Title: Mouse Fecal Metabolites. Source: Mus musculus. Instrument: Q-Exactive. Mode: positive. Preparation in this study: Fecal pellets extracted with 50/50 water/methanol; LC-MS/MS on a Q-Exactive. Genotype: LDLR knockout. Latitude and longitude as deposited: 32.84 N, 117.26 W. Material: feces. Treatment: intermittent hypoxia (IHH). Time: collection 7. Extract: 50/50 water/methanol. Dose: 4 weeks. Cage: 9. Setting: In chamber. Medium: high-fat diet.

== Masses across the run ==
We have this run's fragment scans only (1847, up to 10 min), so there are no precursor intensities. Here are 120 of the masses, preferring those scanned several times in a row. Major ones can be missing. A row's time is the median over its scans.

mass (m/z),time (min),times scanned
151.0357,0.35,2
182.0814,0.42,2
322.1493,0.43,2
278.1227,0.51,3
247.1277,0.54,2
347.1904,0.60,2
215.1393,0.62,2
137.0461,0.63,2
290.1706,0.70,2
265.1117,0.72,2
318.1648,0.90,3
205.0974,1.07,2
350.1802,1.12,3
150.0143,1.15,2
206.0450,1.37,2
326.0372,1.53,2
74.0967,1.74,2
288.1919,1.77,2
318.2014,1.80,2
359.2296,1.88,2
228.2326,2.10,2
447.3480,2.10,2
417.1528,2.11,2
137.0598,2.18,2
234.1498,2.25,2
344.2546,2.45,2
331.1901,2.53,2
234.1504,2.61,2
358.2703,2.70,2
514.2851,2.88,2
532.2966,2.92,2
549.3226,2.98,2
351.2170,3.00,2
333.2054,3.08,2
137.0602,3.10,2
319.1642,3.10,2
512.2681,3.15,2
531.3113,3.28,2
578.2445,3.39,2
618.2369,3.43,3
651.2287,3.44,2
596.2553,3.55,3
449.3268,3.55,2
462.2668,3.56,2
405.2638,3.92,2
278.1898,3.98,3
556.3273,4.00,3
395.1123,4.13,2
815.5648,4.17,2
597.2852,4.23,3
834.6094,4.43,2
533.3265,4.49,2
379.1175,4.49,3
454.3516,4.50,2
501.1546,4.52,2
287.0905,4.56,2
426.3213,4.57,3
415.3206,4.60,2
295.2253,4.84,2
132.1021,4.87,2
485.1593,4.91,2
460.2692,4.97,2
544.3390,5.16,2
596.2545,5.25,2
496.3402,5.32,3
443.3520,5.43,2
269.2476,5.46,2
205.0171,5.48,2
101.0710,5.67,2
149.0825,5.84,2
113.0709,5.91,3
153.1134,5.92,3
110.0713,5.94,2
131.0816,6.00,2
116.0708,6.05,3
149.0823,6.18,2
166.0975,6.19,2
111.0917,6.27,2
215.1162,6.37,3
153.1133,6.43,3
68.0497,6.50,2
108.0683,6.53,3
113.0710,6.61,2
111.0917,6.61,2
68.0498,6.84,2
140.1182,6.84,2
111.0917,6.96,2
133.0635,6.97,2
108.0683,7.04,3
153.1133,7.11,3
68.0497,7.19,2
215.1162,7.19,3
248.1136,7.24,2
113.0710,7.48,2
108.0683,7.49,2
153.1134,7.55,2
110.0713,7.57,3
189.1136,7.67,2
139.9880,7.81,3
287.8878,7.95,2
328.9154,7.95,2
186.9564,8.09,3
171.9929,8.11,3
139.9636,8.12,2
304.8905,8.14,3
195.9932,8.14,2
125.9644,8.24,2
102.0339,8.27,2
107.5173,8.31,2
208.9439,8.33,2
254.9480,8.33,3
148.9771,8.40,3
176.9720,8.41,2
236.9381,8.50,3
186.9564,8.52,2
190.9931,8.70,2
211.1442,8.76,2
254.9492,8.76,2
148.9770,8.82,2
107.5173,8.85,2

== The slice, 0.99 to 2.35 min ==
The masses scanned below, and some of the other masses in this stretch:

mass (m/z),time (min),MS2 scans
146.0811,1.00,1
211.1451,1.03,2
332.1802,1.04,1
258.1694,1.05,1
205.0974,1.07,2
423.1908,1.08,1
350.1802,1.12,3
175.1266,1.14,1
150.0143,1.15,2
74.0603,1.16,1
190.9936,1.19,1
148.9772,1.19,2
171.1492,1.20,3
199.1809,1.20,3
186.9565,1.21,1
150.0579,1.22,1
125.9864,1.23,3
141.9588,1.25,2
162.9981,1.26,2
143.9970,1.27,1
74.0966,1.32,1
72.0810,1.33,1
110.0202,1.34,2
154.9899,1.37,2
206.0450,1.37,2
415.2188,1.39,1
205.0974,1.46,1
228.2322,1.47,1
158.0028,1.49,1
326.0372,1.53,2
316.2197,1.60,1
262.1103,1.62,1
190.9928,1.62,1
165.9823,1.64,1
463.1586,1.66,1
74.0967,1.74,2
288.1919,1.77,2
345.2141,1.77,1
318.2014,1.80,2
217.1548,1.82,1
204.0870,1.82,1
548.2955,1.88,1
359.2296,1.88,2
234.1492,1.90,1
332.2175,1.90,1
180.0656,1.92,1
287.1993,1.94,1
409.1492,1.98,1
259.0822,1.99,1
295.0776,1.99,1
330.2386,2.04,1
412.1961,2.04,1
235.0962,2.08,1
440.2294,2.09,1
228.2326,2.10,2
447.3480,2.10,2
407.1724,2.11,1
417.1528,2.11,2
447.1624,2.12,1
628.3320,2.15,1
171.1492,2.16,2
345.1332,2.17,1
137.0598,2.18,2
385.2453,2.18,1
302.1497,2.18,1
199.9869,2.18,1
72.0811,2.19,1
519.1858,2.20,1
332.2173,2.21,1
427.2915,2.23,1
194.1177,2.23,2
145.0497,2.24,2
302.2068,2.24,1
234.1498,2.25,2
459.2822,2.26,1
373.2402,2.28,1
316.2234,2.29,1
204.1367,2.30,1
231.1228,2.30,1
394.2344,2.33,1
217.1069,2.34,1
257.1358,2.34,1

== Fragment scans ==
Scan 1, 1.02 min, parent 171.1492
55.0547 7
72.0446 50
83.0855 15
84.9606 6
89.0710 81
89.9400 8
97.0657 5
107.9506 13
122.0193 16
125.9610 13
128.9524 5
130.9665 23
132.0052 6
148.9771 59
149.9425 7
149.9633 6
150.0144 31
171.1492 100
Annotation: Best ion formula, uncertain: C9H19N2O+. This scan alone may not settle the call.

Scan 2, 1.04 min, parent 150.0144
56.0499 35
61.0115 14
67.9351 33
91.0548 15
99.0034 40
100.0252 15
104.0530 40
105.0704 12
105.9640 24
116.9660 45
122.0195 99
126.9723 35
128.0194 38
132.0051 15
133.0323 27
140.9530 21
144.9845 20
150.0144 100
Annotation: Losses from the precursor: CO to 122.0195.

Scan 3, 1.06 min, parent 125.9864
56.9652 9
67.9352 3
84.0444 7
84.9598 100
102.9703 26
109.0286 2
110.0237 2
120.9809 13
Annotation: Reads as calcium adduct ion (CaC3H4NO2+).

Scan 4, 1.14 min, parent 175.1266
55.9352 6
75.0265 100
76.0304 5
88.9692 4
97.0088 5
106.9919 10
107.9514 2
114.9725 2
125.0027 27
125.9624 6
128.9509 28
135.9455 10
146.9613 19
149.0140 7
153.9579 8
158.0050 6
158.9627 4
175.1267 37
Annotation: Best ion formula, uncertain: C8H19N2S+.
Fragment ions:
- 75.0265 C3H7S+ (C5H12N2 lost)
- 175.1267 C8H19N2S+ (precursor)

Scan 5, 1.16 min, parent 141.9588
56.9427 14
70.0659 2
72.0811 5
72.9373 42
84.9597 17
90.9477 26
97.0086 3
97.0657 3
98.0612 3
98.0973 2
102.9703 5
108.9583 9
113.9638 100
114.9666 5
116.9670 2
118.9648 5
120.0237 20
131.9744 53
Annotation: Reads as inorganic or metal-containing ion.

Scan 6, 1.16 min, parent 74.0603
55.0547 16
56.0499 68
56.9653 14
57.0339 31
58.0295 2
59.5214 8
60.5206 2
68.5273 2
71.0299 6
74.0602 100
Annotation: Likely formula C3H7NO ([M+H]+, ion C3H8NO+).
Fragment ions:
- 56.0499 C3H6N+ (H2O lost)
- 57.0339 C3H5O+ (NH3 lost)
- 74.0602 C3H8NO+ (precursor)
Possible structures for C3H7NO [M+H]+ (probability):
- Aminoacetone, CC(=O)CN 0.27
- Propanamide, CCC(N)=O 0.04
- 3-Aminopropanal, NCCC=O 0.03
- none of these 0.66

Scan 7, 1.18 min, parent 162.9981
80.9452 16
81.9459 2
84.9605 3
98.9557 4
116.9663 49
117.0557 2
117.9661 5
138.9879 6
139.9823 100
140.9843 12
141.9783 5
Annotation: Reads as inorganic or metal-containing ion.

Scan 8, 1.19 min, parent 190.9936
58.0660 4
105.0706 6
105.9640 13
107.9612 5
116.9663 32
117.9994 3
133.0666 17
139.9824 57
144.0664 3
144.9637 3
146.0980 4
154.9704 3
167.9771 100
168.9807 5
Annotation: Reads as inorganic or metal-containing ion.

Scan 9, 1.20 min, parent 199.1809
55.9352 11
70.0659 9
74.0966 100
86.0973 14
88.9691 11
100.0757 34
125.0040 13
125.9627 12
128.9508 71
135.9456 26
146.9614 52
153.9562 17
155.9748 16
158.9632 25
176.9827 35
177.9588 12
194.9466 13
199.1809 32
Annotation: Likely formula C11H22N2O ([M+H]+, ion C11H23N2O+). Much of the strong signal is not assigned to this ion.

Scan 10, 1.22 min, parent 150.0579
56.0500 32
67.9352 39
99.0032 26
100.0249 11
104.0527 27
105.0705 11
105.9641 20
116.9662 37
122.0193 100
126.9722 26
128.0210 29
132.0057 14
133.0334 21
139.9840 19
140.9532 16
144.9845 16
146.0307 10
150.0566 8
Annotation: Ion formula C5H12NO2S+; adduct and structure open. Much of the strong signal is not assigned to this ion.

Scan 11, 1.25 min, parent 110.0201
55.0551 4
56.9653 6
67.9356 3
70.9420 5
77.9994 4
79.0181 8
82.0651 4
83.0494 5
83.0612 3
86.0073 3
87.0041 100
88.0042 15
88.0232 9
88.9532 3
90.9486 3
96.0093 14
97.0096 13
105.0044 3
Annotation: Reads as inorganic or metal-containing ion. This scan alone may not settle the call.

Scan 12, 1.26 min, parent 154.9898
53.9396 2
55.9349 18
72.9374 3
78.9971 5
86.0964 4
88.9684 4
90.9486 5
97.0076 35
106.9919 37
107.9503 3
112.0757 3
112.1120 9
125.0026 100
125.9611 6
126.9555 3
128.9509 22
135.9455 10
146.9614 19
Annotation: Reads as inorganic or metal-containing ion. This scan alone may not settle the call.

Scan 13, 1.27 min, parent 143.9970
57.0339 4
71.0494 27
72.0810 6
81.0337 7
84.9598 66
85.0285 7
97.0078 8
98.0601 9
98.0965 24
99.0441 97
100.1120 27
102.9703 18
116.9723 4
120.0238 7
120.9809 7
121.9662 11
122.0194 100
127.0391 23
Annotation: Reads as inorganic or metal-containing ion. This scan alone may not settle the call.

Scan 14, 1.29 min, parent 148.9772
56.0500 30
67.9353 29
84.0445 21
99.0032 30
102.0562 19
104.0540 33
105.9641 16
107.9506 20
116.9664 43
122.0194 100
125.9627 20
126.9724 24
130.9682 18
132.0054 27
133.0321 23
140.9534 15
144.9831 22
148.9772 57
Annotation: Reads as inorganic or metal-containing ion.

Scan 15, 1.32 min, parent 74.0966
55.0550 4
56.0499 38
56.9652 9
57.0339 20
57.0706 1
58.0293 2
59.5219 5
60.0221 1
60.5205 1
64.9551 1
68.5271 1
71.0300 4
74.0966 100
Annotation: Best ion formula, uncertain: C4H12N+.

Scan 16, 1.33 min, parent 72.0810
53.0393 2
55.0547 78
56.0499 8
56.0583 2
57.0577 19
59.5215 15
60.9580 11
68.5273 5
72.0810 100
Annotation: Likely formula C4H9N ([M+H]+, ion C4H10N+).
Fragment ions:
- 55.0547 C4H7+ (NH3 lost)
- 56.0499 C3H6N+ (CH4 lost)
- 72.0810 C4H10N+ (precursor)
Possible structures for C4H9N [M+H]+ (probability):
- Pyrrolidine, C1CCNC1 0.12
- 2,3-dimethylaziridine, CC1NC1C 0.04
- 2,2-dimethylaziridine, CC1(C)CN1 0.04
- butan-2-imine, CCC(C)=N 0.03
- none of these 0.77

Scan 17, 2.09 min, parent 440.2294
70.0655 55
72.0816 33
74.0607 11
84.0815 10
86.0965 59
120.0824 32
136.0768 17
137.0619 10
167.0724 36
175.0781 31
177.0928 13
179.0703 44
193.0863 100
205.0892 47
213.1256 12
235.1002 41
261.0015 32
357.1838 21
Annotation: Fragments with one fitting formula: 136.0768 C8H10NO+, 86.0965 C5H12N+, 84.0815 C5H10N+, 74.0607 C3H8NO+, 72.0816 C4H10N+, 70.0655 C4H8N+. Often a marker: 136.0768 (tyrosine immonium), 86.0965 (leucine or isoleucine immonium), 70.0655 (proline immonium); isomers are possible.

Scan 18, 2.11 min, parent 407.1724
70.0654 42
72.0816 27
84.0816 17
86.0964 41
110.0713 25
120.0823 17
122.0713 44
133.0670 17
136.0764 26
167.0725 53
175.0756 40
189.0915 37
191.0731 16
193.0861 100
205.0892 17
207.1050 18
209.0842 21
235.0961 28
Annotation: Fragments with one fitting formula: 136.0764 C8H10NO+, 86.0964 C5H12N+, 84.0816 C5H10N+, 72.0816 C4H10N+, 70.0654 C4H8N+. Often a marker: 136.0764 (tyrosine immonium), 86.0964 (leucine or isoleucine immonium), 84.0816 (lysine or pipecolate immonium); isomers are possible.

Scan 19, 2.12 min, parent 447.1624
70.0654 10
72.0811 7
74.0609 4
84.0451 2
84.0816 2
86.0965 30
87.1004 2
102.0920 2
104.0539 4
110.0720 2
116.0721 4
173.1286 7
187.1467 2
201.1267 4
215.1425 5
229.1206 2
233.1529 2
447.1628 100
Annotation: Fragments with one fitting formula: 102.0920 C5H12NO+, 86.0965 C5H12N+, 84.0816 C5H10N+, 84.0451 C4H6NO+, 74.0609 C3H8NO+, 72.0811 C4H10N+, 70.0654 C4H8N+. Often a marker: 86.0965 (leucine or isoleucine immonium), 70.0654 (proline immonium); isomers are possible.

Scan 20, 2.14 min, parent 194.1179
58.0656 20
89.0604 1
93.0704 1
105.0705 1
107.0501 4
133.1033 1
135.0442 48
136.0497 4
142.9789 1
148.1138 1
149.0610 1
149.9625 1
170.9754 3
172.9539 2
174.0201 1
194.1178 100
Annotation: Tentatively (4-carboxyphenyl)methyl-trimethylazanium, C[N+](C)(C)Cc1ccc(C(=O)O)cc1 or a related isomer (C11H16NO2, [M]+).
Fragment ions:
- 58.0656 C3H8N+ (C8H8O2 lost)
- 107.0501 C7H7O+ (C4H9NO lost)
- 135.0442 C8H7O2+ (C3H9N lost)
- 194.1178 C11H16NO2+ (precursor)
Possible structures for C11H16NO2 [M]+ (probability):
- (4-carboxyphenyl)methyl-trimethylazanium, C[N+](C)(C)Cc1ccc(C(=O)O)cc1 0.50
- (3-carboxyphenyl)methyl-trimethylazanium, C[N+](C)(C)Cc1cccc(C(=O)O)c1 0.06
- none of these 0.44

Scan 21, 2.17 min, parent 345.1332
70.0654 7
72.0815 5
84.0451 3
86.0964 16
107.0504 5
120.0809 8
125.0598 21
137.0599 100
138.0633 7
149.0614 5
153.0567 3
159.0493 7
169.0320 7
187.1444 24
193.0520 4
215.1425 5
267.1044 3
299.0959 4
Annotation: Fragments with one fitting formula: 120.0809 C8H10N+, 86.0964 C5H12N+, 70.0654 C4H8N+. Often a marker: 86.0964 (leucine or isoleucine immonium); isomers are possible.

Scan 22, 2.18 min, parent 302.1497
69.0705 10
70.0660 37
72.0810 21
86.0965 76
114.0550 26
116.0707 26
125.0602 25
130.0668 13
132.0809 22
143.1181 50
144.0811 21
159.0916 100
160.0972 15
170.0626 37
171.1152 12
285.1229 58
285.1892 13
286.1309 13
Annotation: Likely trp-pro, NC(Cc1c[nH]c2ccccc12)C(=O)N1CCCC1C(=O)O or a close isomer (C16H19N3O3, [M+H]+).
Fragment ions:
- 69.0705 C5H9+
- 70.0660 C4H8N+
- 72.0810 C4H10N+
- 86.0965 C5H12N+
- 114.0550 C5H8NO2+ (C11H12N2O lost)
- 116.0707 C5H10NO2+ (C11H10N2O lost)
- 125.0602 C7H9O2+ (C9H11N3O lost)
- 132.0809 C9H10N+ (C7H10N2O3 lost)
- 143.1181 C7H15N2O+ (C9H5NO2 lost)
- 144.0811 C10H10N+ (C6H10N2O3 lost)
- 159.0916 C10H11N2+ (C6H9NO3 lost)
- 285.1229 C16H17N2O3+ (NH3 lost)
- 286.1309 C16H18N2O3+•

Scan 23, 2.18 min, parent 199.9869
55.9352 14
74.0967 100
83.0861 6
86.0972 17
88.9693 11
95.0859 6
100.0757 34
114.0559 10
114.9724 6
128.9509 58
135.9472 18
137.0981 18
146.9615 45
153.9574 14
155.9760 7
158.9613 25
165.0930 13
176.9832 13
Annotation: Reads as inorganic or metal-containing ion. This scan alone may not settle the call.

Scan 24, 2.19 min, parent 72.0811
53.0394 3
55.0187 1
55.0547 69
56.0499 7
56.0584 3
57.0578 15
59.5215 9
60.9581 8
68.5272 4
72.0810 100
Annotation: Ion formula C4H10N+; adduct and structure open.
Fragment ions:
- 55.0547 C4H7+ (NH3 lost)
- 56.0499 C3H6N+ (CH4 lost)
- 72.0810 C4H10N+ (precursor)

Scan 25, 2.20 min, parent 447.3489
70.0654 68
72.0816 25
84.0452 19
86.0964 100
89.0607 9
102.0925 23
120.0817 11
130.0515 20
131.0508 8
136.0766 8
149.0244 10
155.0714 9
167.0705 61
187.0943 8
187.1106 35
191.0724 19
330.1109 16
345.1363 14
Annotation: Fragments with one fitting formula: 136.0766 C8H10NO+, 120.0817 C8H10N+, 102.0925 C5H12NO+, 89.0607 C4H9O2+, 86.0964 C5H12N+, 84.0452 C4H6NO+, 72.0816 C4H10N+, 70.0654 C4H8N+. Often a marker: 86.0964 (leucine or isoleucine immonium), 84.0452 (glutamate or glutamine fragment), 70.0654 (proline immonium); isomers are possible.

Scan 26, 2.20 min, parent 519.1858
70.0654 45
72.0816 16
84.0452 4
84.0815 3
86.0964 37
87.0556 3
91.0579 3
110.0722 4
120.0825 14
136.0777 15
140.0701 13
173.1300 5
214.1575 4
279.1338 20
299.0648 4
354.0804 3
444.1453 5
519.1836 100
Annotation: Fragments with one fitting formula: 87.0556 C3H7N2O+, 86.0964 C5H12N+, 84.0815 C5H10N+, 84.0452 C4H6NO+, 72.0816 C4H10N+, 70.0654 C4H8N+. Often a marker: 86.0964 (leucine or isoleucine immonium), 70.0654 (proline immonium); isomers are possible.

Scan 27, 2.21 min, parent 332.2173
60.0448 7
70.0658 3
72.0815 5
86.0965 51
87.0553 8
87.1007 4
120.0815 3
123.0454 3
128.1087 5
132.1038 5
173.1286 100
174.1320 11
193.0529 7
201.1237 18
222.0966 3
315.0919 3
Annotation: Likely formula C15H29N3O5 ([M+H]+, ion C15H30N3O5+).
Fragment ions:
- 60.0448 C2H6NO+
- 72.0815 C4H10N+
- 86.0965 C5H12N+
- 87.0553 C3H7N2O+
- 173.1286 C8H17N2O2+ (C7H13NO3 lost)
- 201.1237 C9H17N2O3+ (C6H13NO2 lost)
Possible structures for C15H29N3O5 [M+H]+ (probability):
- Ser-Ile-Ile, CCC(C)C(NC(=O)C(NC(=O)C(N)CO)C(C)CC)C(=O)O 0.16
- Ser-Ile-Leu, CCC(C)C(NC(=O)C(N)CO)C(=O)NC(CC(C)C)C(=O)O 0.10
- Ser-Leu-Leu, CC(C)CC(NC(=O)C(CC(C)C)NC(=O)C(N)CO)C(=O)O 0.04
- Ser-Leu-Ile, CCC(C)C(NC(=O)C(CC(C)C)NC(=O)C(N)CO)C(=O)O 0.04
- none of these 0.66

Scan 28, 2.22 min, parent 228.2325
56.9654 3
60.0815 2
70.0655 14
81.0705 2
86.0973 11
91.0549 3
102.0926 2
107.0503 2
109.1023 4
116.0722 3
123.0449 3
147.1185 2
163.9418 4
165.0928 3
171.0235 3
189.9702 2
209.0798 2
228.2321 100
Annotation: Best ion formula, uncertain: C14H30NO+.
Fragment ions:
- 60.0815 C3H10N+ (C11H20O lost)
- 70.0655 C4H8N+ (C10H22O lost)
- 81.0705 C6H9+
- 86.0973 C5H12N+ (C9H18O lost)
- 109.1023 C8H13+
- 228.2321 C14H30NO+ (precursor)

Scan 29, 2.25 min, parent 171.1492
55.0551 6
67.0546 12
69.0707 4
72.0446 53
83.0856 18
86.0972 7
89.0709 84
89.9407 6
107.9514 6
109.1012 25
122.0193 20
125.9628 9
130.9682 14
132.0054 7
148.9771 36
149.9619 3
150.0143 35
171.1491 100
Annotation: Tentatively 3-Cyclohexyl-1,1-dimethylurea, CN(C)C(=O)NC1CCCCC1 (C9H18N2O, [M+H]+).
Fragment ions:
- 55.0551 C4H7+ (C5H12N2O lost)
- 67.0546 C5H7+ (C4H12N2O lost)
- 69.0707 C5H9+ (C4H10N2O lost)
- 72.0446 C3H6NO+ (C6H13N lost)
- 83.0856 C6H11+ (C3H8N2O lost)
- 86.0972 C5H12N+ (C4H7NO lost)
- 89.0709 C3H9N2O+ (C6H10 lost)
- 109.1012 C8H13+ (CH6N2O lost)
- 171.1491 C9H19N2O+ (precursor)
Possible structures for C9H18N2O [M+H]+ (probability):
- 3-Cyclohexyl-1,1-dimethylurea, CN(C)C(=O)NC1CCCCC1 0.61
- none of these 0.39

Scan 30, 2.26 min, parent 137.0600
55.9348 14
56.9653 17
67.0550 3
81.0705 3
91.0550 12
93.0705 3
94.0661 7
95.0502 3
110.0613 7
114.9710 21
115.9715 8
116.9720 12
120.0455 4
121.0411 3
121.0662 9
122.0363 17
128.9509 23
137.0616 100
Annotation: Losses from the precursor: C2H2O to 95.0502, CO2 to 93.0705, CH2O2 to 91.0550. Fragments with one fitting formula: 95.0502 C6H7O+, 93.0705 C7H9+, 91.0550 C7H7+, 81.0705 C6H9+, 67.0550 C5H7+. Often a marker: 91.0550 (benzyl or tropylium); isomers are possible.

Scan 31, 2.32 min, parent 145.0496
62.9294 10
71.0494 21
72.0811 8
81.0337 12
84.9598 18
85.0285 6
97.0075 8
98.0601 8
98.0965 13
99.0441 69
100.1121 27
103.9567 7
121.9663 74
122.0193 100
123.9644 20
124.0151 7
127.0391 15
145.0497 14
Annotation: Ion formula C6H9O4+; adduct and structure open. May be an in-source fragment. Much of the strong signal is not assigned to this ion.

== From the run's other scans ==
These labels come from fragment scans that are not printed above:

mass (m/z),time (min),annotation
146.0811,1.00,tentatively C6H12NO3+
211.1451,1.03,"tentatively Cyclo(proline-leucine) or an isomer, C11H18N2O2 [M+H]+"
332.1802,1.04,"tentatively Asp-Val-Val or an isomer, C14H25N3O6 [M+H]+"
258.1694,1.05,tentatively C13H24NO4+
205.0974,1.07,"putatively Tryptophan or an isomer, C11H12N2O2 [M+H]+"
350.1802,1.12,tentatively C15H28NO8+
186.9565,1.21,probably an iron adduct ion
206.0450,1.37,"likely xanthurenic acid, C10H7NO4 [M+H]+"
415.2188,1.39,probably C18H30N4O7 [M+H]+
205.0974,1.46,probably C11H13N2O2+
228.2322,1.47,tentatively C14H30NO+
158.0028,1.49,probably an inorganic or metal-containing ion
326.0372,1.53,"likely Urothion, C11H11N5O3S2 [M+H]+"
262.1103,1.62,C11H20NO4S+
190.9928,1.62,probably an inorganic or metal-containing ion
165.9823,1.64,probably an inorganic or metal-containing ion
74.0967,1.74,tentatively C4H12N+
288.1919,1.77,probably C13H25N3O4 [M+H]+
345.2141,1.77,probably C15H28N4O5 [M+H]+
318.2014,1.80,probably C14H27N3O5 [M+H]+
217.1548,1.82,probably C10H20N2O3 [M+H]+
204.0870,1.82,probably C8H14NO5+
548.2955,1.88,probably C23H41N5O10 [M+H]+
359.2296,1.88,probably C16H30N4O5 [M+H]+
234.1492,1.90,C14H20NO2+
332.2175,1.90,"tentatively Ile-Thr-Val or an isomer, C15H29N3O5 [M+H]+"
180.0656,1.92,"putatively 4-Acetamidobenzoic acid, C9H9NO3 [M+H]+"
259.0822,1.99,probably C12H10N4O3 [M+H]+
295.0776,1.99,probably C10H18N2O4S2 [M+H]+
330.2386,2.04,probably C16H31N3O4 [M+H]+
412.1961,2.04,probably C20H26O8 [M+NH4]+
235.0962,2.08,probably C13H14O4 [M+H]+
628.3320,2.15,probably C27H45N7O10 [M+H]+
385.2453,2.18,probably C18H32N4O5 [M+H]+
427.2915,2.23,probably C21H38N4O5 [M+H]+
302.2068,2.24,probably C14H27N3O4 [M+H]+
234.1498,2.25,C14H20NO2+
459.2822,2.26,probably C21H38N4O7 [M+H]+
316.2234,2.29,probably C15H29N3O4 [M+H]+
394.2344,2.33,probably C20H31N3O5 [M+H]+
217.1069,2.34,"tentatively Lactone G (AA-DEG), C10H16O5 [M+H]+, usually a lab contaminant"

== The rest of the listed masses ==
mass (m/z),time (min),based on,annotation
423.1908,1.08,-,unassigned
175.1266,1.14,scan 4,tentatively C8H19N2S+
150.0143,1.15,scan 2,unassigned
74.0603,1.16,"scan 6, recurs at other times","probably C3H7NO [M+H]+ (perhaps background, or a peak's tail)"
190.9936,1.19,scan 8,probably an inorganic or metal-containing ion
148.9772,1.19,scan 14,probably an inorganic or metal-containing ion
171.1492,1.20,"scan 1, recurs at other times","tentatively C9H19N2O+ (perhaps background, or a peak's tail)"
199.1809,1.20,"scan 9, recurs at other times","probably C11H22N2O [M+H]+ (the spectrum may be mixed) (perhaps background, or a peak's tail)"
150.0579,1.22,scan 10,probably C5H12NO2S+ (the spectrum may be mixed)
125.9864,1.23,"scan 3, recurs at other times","probably a calcium adduct ion (perhaps background, or a peak's tail)"
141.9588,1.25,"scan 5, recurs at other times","probably an inorganic or metal-containing ion (perhaps background, or a peak's tail)"
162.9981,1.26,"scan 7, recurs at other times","probably an inorganic or metal-containing ion (perhaps background, or a peak's tail)"
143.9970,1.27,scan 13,probably an inorganic or metal-containing ion
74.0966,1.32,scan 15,tentatively C4H12N+
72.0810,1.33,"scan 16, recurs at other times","probably C4H9N [M+H]+ (perhaps background, or a peak's tail)"
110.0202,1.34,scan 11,probably an inorganic or metal-containing ion
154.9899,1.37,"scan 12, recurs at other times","probably an inorganic or metal-containing ion (perhaps background, or a peak's tail)"
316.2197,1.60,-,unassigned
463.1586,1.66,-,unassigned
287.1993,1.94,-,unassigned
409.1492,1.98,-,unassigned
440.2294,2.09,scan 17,unassigned
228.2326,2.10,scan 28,tentatively C14H30NO+
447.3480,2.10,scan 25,unassigned
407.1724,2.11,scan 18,unassigned
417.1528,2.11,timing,probably [M+Na]+ of the molecule that gives 412.1961 (C20H26O8)
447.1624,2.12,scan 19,unassigned
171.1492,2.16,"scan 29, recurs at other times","tentatively 3-Cyclohexyl-1,1-dimethylurea, C9H18N2O [M+H]+ (perhaps background, or a peak's tail)"
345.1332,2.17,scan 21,unassigned
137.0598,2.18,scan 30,unassigned
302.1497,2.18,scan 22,"likely trp-pro or an isomer, C16H19N3O3 [M+H]+"
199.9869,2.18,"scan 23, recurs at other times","probably an inorganic or metal-containing ion (perhaps background, or a peak's tail)"
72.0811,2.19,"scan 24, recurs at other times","C4H10N+ (perhaps background, or a peak's tail)"
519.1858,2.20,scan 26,unassigned
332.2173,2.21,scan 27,probably C15H29N3O5 [M+H]+
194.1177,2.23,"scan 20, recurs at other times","tentatively (4-carboxyphenyl)methyl-trimethylazanium or an isomer, C11H16NO2 [M]+, usually a lab contaminant (perhaps background, or a peak's tail)"
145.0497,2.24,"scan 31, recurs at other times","probably C6H9O4+ (the spectrum may be mixed) (perhaps background, or a peak's tail)"
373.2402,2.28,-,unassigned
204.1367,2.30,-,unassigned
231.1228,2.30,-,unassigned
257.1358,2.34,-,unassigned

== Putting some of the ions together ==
- At 2.04 min, 2 masses probably come from one molecule, C20H26O8: 412.1961 [M+NH4]+ and 417.1528 [M+Na]+.